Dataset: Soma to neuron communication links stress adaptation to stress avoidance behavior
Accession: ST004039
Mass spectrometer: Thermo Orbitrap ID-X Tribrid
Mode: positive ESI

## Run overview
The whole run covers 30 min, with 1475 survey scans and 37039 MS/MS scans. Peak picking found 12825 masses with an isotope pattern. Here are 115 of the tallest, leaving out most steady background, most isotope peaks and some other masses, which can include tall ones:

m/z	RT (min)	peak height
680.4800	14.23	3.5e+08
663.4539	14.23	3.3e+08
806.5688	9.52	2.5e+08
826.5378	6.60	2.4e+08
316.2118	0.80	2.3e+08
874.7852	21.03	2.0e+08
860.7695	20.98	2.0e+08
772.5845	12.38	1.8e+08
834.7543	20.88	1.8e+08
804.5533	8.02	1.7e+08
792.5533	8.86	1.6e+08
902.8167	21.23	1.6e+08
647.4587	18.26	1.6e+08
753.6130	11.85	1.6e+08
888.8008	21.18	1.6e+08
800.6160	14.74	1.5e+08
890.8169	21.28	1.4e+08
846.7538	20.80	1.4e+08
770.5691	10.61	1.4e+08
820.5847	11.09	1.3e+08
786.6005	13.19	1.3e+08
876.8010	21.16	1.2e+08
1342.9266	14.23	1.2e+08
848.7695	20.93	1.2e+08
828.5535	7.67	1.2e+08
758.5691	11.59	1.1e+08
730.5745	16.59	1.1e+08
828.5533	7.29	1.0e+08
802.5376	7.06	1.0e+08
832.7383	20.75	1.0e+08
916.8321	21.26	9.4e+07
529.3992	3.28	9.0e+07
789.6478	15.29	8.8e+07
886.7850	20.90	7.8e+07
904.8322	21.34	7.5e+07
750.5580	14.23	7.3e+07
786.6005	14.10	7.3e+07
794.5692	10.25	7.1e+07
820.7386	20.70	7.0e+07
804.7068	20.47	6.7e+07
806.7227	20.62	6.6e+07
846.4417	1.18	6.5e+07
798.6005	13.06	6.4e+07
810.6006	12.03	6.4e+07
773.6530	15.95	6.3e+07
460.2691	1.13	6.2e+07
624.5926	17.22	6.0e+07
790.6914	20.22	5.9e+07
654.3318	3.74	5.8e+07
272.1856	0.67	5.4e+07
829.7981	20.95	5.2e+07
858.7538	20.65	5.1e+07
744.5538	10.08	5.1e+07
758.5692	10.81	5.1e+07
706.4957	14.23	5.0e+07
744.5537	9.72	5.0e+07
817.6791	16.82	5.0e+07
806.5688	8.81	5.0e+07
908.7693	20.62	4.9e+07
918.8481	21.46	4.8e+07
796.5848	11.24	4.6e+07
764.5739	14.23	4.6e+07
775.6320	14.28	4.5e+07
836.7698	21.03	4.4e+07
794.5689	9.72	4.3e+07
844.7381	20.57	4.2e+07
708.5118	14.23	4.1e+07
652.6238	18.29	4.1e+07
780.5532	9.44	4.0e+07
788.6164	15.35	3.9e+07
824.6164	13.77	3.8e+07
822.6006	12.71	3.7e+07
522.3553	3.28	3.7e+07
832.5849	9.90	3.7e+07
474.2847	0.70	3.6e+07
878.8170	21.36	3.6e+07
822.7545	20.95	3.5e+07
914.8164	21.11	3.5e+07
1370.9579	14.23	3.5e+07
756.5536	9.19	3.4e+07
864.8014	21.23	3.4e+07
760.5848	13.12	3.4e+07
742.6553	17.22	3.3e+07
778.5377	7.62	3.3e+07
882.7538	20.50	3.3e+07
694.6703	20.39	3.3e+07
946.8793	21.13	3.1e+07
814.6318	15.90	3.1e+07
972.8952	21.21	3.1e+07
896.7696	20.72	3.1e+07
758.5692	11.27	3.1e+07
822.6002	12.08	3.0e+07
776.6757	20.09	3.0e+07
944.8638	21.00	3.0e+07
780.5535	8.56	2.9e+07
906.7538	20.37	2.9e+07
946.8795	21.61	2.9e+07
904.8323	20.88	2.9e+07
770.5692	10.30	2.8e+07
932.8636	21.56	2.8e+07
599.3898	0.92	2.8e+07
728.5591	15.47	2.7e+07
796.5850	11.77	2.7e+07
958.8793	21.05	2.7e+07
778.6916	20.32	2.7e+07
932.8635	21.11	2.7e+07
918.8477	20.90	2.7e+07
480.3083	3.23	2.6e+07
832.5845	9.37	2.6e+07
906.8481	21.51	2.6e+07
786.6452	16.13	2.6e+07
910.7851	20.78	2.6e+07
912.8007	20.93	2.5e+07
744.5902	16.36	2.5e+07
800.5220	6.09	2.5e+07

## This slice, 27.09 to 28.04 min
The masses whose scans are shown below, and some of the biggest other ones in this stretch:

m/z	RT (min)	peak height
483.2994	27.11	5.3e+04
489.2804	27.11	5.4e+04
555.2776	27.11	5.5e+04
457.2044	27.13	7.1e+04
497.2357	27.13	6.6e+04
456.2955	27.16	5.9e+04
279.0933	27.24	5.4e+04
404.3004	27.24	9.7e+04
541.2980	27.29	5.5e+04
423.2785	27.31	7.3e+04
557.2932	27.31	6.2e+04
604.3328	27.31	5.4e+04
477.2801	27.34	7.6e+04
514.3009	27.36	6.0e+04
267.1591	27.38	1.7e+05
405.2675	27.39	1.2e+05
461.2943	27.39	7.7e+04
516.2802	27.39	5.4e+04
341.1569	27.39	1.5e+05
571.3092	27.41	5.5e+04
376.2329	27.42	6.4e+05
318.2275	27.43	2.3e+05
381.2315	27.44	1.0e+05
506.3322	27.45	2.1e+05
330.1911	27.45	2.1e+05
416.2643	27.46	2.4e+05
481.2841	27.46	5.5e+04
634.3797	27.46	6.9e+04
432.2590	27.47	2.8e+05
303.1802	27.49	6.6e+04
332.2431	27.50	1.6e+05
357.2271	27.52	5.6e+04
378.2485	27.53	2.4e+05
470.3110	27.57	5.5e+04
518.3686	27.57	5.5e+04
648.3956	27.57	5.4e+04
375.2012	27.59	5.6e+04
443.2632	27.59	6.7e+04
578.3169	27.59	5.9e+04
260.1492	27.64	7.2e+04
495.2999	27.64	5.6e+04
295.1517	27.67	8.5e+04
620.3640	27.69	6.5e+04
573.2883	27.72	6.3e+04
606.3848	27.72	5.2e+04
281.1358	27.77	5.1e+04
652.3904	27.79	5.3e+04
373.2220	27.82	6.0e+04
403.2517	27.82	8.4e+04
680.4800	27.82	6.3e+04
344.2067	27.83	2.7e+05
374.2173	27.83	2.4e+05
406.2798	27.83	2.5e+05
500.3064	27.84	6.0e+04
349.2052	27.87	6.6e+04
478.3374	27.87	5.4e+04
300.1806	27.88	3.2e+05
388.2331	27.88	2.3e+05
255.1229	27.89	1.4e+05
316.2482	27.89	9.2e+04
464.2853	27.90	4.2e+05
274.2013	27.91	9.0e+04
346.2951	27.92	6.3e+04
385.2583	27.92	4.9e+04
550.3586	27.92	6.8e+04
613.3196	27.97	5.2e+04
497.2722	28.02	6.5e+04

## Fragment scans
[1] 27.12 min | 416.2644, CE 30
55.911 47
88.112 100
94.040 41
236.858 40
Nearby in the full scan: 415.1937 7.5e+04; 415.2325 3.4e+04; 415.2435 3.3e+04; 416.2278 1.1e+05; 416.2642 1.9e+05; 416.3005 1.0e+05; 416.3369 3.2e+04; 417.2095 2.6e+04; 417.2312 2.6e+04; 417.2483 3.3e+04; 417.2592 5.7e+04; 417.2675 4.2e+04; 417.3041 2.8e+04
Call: Best ion formula, uncertain: C21H38NO7+. A better scan would help confirm this. The spectrum may be mixed.

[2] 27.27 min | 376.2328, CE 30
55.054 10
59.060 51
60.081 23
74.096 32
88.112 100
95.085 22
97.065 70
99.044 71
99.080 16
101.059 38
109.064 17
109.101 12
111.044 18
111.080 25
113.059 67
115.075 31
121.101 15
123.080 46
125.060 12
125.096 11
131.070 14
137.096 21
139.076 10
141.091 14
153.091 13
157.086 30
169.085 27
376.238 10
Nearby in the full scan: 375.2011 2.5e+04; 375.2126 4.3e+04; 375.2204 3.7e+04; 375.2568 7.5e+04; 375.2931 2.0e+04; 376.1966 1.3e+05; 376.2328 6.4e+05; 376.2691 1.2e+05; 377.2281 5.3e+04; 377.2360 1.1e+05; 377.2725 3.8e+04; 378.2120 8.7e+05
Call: Best ion formula, uncertain: C18H34NO7+. (p = 0.65).
Fragment ions:
  169.085: C9H13O3+
  157.086: C8H13O3+
  153.091: C9H13O2+
  141.091: C8H13O2+
  139.076: C8H11O2+
  137.096: C9H13O+
  131.070: C6H11O3+
  125.096: C8H13O+
  125.060: C7H9O2+
  123.080: C8H11O+
  121.101: C9H13+
  115.075: C6H11O2+
  113.059: C6H9O2+
  111.080: C7H11O+
  111.044: C6H7O2+
  109.101: C8H13+
  109.064: C7H9O+
  101.059: C5H9O2+
  99.080: C6H11O+
  99.044: C5H7O2+
  97.065: C6H9O+
  95.085: C7H11+
  55.054: C4H7+

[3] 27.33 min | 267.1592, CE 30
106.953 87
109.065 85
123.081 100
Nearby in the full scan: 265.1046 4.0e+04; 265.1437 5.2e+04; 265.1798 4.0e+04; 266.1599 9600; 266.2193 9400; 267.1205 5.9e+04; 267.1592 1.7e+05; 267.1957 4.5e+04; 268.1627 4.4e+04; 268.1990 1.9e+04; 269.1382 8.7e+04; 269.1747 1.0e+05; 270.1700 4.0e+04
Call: Composition C15H23O4+; not identified further. (p = 0.99).
Fragment ions:
  123.081: C8H11O+
  109.065: C7H9O+

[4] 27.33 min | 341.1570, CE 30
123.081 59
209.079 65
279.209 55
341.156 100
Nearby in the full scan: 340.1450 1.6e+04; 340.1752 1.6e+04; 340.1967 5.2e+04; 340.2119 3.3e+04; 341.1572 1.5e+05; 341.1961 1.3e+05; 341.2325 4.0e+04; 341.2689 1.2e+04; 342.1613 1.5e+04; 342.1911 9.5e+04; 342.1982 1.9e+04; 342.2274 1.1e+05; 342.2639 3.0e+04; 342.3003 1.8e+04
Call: Composition C15H26NaO7+; not identified further. This ion alone may not settle the call. (p = 0.94).
Fragment ions:
  341.156: C15H26NaO7+ precursor
  209.079: C9H14NaO4+
  123.081: C8H11O+

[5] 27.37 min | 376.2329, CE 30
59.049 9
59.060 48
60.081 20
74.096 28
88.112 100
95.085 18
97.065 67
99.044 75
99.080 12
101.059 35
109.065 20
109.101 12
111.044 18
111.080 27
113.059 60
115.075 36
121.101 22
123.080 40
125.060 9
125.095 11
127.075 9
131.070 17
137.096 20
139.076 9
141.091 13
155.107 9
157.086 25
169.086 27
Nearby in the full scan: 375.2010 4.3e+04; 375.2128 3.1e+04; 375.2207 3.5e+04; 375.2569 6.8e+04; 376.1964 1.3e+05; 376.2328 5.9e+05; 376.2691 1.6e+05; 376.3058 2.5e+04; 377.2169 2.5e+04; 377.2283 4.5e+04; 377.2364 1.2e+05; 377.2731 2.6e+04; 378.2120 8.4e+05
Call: Best ion formula, uncertain: C18H34NO7+. (p = 0.65).
Fragment ions:
  169.086: C9H13O3+
  157.086: C8H13O3+
  155.107: C9H15O2+
  141.091: C8H13O2+
  139.076: C8H11O2+
  137.096: C9H13O+
  131.070: C6H11O3+
  127.075: C7H11O2+
  125.095: C8H13O+
  125.060: C7H9O2+
  123.080: C8H11O+
  121.101: C9H13+
  115.075: C6H11O2+
  113.059: C6H9O2+
  111.080: C7H11O+
  111.044: C6H7O2+
  109.101: C8H13+
  109.065: C7H9O+
  101.059: C5H9O2+
  99.080: C6H11O+
  99.044: C5H7O2+
  97.065: C6H9O+
  95.085: C7H11+
  59.049: C3H7O+

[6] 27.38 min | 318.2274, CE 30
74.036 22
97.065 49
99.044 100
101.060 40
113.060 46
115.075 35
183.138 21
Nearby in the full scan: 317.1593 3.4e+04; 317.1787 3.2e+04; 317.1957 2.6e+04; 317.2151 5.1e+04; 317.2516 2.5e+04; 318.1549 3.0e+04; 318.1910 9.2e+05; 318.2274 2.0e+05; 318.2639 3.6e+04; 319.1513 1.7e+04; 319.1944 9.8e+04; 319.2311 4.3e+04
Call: Best ion formula, uncertain: C16H32NO5+. (p = 0.57) The spectrum may be mixed.
Fragment ions:
  183.138: C11H19O2+
  115.075: C6H11O2+
  113.060: C6H9O2+
  101.060: C5H9O2+
  99.044: C5H7O2+
  97.065: C6H9O+

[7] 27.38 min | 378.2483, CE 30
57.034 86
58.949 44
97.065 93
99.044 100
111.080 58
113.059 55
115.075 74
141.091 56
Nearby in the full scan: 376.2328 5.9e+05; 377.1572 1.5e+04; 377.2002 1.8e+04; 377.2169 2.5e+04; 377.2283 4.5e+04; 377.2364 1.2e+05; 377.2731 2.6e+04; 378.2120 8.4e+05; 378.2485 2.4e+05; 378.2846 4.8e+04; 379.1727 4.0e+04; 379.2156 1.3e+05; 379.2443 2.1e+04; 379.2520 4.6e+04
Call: Composition C18H36NO7+; not identified further. (p = 0.90).
Fragment ions:
  141.091: C8H13O2+
  115.075: C6H11O2+
  113.059: C6H9O2+
  111.080: C7H11O+
  99.044: C5H7O2+
  97.065: C6H9O+
  57.034: C3H5O+

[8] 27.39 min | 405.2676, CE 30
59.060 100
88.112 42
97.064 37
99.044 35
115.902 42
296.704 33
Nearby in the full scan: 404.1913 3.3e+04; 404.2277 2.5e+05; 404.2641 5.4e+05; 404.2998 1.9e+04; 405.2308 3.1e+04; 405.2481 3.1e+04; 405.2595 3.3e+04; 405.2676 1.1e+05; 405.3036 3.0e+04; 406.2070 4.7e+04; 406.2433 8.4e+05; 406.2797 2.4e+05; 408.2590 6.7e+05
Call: Best ion formula, uncertain: C20H38NO7+. What was isolated is the M+1 isotope of that ion. The spectrum may be mixed.

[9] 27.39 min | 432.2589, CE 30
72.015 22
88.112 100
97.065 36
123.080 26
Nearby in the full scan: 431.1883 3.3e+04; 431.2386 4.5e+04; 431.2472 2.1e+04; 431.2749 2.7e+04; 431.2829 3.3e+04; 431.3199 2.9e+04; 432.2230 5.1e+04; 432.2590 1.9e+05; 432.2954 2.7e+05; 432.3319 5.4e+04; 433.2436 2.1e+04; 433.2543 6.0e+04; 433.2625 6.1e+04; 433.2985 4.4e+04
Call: Best ion formula, uncertain: C21H38NO8+. A better scan would help confirm this. (p = 0.76) The spectrum may be mixed.
Fragment ions:
  123.080: C8H11O+
  97.065: C6H9O+
  88.112: C5H14N+

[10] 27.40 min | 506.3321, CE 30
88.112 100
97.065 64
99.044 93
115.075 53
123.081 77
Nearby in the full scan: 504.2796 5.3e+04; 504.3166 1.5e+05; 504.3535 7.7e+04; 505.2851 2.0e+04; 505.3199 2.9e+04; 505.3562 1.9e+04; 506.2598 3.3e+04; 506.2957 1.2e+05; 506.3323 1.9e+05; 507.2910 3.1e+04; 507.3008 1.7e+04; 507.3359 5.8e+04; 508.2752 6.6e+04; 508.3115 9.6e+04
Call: The ion is best explained as C25H48NO9+.
Fragment ions:
  123.081: C8H11O+
  115.075: C6H11O2+
  99.044: C5H7O2+
  97.065: C6H9O+
  88.112: C5H14N+

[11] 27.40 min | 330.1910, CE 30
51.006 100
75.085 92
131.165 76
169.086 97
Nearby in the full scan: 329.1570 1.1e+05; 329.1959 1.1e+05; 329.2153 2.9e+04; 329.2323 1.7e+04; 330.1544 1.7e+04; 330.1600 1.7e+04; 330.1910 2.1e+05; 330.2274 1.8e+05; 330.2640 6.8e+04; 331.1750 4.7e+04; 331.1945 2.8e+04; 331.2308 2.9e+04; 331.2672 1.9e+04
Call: Best ion formula, uncertain: C16H28NO6+. Some main peaks are unassigned, so the spectrum may be mixed. The spectrum may be mixed.

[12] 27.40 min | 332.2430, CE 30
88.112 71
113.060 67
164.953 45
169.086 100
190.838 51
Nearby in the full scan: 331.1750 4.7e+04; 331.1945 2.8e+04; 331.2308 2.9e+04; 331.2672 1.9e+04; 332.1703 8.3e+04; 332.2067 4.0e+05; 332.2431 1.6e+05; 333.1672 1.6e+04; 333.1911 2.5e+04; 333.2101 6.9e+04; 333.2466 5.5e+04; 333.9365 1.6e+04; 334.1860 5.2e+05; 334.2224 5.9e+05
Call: Best ion formula, uncertain: C17H34NO5+. A better scan would help confirm this. (p = 0.88) The spectrum may be mixed.
Fragment ions:
  169.086: C9H13O3+
  113.060: C6H9O2+
  88.112: C5H14N+

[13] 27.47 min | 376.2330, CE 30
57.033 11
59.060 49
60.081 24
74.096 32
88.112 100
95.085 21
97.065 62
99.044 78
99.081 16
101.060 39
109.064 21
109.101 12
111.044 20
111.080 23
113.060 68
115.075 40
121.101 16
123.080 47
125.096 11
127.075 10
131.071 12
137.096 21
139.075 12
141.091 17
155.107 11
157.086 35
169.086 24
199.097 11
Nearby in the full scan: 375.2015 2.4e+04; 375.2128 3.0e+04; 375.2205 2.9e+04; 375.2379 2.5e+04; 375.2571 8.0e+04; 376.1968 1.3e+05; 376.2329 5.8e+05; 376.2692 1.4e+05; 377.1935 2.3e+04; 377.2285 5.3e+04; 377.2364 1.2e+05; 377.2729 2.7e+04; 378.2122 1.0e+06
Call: Best ion formula, uncertain: C18H34NO7+. (p = 0.65).
Fragment ions:
  199.097: C10H15O4+
  169.086: C9H13O3+
  157.086: C8H13O3+
  155.107: C9H15O2+
  141.091: C8H13O2+
  139.075: C8H11O2+
  137.096: C9H13O+
  131.071: C6H11O3+
  127.075: C7H11O2+
  125.096: C8H13O+
  123.080: C8H11O+
  121.101: C9H13+
  115.075: C6H11O2+
  113.060: C6H9O2+
  111.080: C7H11O+
  111.044: C6H7O2+
  109.101: C8H13+
  109.064: C7H9O+
  101.060: C5H9O2+
  99.081: C6H11O+
  99.044: C5H7O2+
  97.065: C6H9O+
  95.085: C7H11+
  57.033: C3H5O+

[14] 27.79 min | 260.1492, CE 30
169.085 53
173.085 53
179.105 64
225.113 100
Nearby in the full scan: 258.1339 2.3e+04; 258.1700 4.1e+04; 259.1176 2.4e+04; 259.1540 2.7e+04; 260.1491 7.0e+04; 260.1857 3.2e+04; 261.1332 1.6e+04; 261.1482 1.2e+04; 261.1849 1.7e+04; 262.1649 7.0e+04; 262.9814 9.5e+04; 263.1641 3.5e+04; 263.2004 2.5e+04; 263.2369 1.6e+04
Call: Composition C12H22NO5+; not identified further. (p = 0.91).
Fragment ions:
  225.113: C12H17O4+ (H2O + NH3 lost)
  169.085: C9H13O3+ (C3H9NO2 lost)

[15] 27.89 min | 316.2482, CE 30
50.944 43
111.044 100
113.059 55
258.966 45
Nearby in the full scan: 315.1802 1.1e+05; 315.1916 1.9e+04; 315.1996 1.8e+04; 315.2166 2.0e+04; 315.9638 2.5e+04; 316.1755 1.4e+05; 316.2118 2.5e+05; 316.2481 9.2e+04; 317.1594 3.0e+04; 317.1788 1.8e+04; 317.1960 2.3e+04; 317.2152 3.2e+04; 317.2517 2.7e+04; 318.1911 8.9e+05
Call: Composition C17H34NO4+; not identified further. (p = 0.93).
Fragment ions:
  113.059: C6H9O2+
  111.044: C6H7O2+

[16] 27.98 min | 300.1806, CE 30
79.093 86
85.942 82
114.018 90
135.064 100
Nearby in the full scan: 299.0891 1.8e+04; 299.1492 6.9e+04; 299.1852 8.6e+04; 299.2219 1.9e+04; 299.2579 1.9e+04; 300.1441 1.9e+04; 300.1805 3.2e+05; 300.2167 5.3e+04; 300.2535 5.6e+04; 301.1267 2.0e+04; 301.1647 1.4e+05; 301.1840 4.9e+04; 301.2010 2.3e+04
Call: Composition C15H26NO5+; not identified further. (p = 0.95).
Fragment ions:
  135.064: C5H11O4+
  114.018: C4H4NO3+

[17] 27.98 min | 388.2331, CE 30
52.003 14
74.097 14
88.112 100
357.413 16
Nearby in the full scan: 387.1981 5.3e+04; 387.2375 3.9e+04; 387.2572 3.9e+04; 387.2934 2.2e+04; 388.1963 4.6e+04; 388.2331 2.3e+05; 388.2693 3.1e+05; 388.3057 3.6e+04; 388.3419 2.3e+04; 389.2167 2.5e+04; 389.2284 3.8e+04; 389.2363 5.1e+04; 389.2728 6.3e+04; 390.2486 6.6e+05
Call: Best ion formula, uncertain: C19H34NO7+. A better scan would help confirm this. (p = 0.88) The spectrum may be mixed.
Fragment ions:
  88.112: C5H14N+
  74.097: C4H12N+

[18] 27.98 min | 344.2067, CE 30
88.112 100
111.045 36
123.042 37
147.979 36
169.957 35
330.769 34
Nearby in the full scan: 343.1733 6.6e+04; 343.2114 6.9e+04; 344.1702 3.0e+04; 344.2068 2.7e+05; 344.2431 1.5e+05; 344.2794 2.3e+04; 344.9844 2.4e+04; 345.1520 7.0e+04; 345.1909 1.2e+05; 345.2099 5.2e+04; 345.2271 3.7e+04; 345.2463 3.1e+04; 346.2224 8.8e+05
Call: Best ion formula, uncertain: C17H30NO6+. A better scan would help confirm this. Some main peaks are unassigned, so the spectrum may be mixed.

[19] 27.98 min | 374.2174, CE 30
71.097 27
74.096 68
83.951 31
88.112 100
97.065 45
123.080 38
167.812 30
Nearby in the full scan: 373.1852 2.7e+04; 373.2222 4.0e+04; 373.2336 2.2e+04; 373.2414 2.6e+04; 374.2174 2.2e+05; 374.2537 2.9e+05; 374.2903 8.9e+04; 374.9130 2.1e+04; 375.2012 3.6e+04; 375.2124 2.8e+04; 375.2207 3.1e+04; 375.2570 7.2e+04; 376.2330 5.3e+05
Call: Best ion formula, uncertain: C18H32NO7+. A better scan would help confirm this. (p = 0.87) The spectrum may be mixed.
Fragment ions:
  123.080: C8H11O+
  97.065: C6H9O+
  88.112: C5H14N+
  74.096: C4H12N+

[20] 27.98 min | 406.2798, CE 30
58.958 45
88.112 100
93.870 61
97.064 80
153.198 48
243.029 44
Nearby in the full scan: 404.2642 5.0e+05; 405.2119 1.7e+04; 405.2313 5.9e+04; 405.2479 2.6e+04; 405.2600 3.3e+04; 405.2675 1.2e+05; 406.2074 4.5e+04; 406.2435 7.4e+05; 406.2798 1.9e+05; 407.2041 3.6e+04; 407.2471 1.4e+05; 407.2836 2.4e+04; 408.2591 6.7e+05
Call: Best ion formula, uncertain: C20H40NO7+. A better scan would help confirm this. Some main peaks are unassigned, so the spectrum may be mixed. The spectrum may be mixed.

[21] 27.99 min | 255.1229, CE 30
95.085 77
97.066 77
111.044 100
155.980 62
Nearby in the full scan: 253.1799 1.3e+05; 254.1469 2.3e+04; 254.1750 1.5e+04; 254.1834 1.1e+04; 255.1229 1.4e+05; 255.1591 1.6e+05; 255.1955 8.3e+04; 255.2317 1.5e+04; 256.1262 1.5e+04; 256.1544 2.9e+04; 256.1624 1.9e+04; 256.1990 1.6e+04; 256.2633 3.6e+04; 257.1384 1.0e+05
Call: Best ion formula, uncertain: C13H19O5+. A better scan would help confirm this. (p = 0.89) The spectrum may be mixed.
Fragment ions:
  111.044: C6H7O2+
  97.066: C6H9O+
  95.085: C7H11+

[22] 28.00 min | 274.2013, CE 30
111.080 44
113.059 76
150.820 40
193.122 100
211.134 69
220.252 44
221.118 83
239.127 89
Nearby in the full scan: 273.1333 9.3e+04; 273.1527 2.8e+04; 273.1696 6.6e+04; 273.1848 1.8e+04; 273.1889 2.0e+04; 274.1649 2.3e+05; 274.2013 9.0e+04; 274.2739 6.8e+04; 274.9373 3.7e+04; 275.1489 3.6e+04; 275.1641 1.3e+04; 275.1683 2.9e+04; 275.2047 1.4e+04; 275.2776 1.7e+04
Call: Best ion formula, uncertain: C14H28NO4+. The call may need more than this one scan. The spectrum may be mixed.

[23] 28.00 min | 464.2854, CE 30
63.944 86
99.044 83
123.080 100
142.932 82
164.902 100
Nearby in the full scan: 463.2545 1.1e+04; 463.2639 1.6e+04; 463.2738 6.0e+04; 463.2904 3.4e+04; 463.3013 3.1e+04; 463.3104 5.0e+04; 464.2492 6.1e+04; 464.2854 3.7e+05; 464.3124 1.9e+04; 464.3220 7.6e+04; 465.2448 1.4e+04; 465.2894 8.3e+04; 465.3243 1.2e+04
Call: Best ion formula, uncertain: C22H42NO9+. A better scan would help confirm this. Some main peaks are unassigned, so the spectrum may be mixed.

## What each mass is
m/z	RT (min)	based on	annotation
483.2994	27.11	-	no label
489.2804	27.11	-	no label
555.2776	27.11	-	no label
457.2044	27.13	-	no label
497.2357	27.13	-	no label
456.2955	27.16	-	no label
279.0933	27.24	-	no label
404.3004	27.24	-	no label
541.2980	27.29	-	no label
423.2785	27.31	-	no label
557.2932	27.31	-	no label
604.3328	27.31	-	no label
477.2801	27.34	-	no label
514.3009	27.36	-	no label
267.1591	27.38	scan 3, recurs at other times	C15H23O4+ (perhaps background, or a peak's tail)
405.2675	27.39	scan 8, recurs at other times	perhaps an isotope peak of C20H38NO7+ (perhaps background, or a peak's tail)
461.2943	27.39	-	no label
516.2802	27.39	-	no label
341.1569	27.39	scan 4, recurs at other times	probably C15H26NaO7+ (perhaps background, or a peak's tail)
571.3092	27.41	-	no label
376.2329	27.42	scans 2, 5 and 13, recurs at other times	tentatively C18H34NO7+ (perhaps background, or a peak's tail)
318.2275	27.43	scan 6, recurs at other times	tentatively C16H32NO5+ (the spectrum may be mixed) (perhaps background, or a peak's tail)
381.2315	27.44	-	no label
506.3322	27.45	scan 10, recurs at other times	C25H48NO9+ (perhaps background, or a peak's tail)
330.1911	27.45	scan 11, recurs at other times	tentatively C16H28NO6+ (the spectrum may be mixed) (perhaps background, or a peak's tail)
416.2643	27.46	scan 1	tentatively C21H38NO7+ (the spectrum may be mixed)
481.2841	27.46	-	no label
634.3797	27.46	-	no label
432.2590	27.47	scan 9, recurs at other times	tentatively C21H38NO8+ (the spectrum may be mixed) (perhaps background, or a peak's tail)
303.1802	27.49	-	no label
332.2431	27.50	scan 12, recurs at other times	tentatively C17H34NO5+ (the spectrum may be mixed) (perhaps background, or a peak's tail)
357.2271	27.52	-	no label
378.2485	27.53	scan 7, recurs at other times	C18H36NO7+ (perhaps background, or a peak's tail)
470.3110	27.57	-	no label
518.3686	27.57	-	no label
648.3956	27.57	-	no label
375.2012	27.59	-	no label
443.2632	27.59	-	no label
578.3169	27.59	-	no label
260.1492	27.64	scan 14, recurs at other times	C12H22NO5+ (perhaps background, or a peak's tail)
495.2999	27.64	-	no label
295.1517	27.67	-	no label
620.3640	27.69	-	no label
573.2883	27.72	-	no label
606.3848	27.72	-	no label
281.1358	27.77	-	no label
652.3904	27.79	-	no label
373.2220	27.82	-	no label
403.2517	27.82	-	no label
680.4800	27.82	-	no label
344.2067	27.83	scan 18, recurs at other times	tentatively C17H30NO6+ (the spectrum may be mixed) (perhaps background, or a peak's tail)
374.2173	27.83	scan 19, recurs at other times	tentatively C18H32NO7+ (the spectrum may be mixed) (perhaps background, or a peak's tail)
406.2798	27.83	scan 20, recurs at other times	tentatively C20H40NO7+ (the spectrum may be mixed) (perhaps background, or a peak's tail)
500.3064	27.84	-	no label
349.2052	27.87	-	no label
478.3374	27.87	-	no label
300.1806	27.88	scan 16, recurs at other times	C15H26NO5+ (perhaps background, or a peak's tail)
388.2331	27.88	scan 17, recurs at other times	tentatively C19H34NO7+ (the spectrum may be mixed) (perhaps background, or a peak's tail)
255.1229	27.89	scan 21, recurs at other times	tentatively C13H19O5+ (the spectrum may be mixed) (perhaps background, or a peak's tail)
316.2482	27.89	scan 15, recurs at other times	C17H34NO4+ (perhaps background, or a peak's tail)
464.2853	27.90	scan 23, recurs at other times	tentatively C22H42NO9+ (the spectrum may be mixed) (perhaps background, or a peak's tail)
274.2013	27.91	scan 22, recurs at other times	tentatively C14H28NO4+ (the spectrum may be mixed) (perhaps background, or a peak's tail)
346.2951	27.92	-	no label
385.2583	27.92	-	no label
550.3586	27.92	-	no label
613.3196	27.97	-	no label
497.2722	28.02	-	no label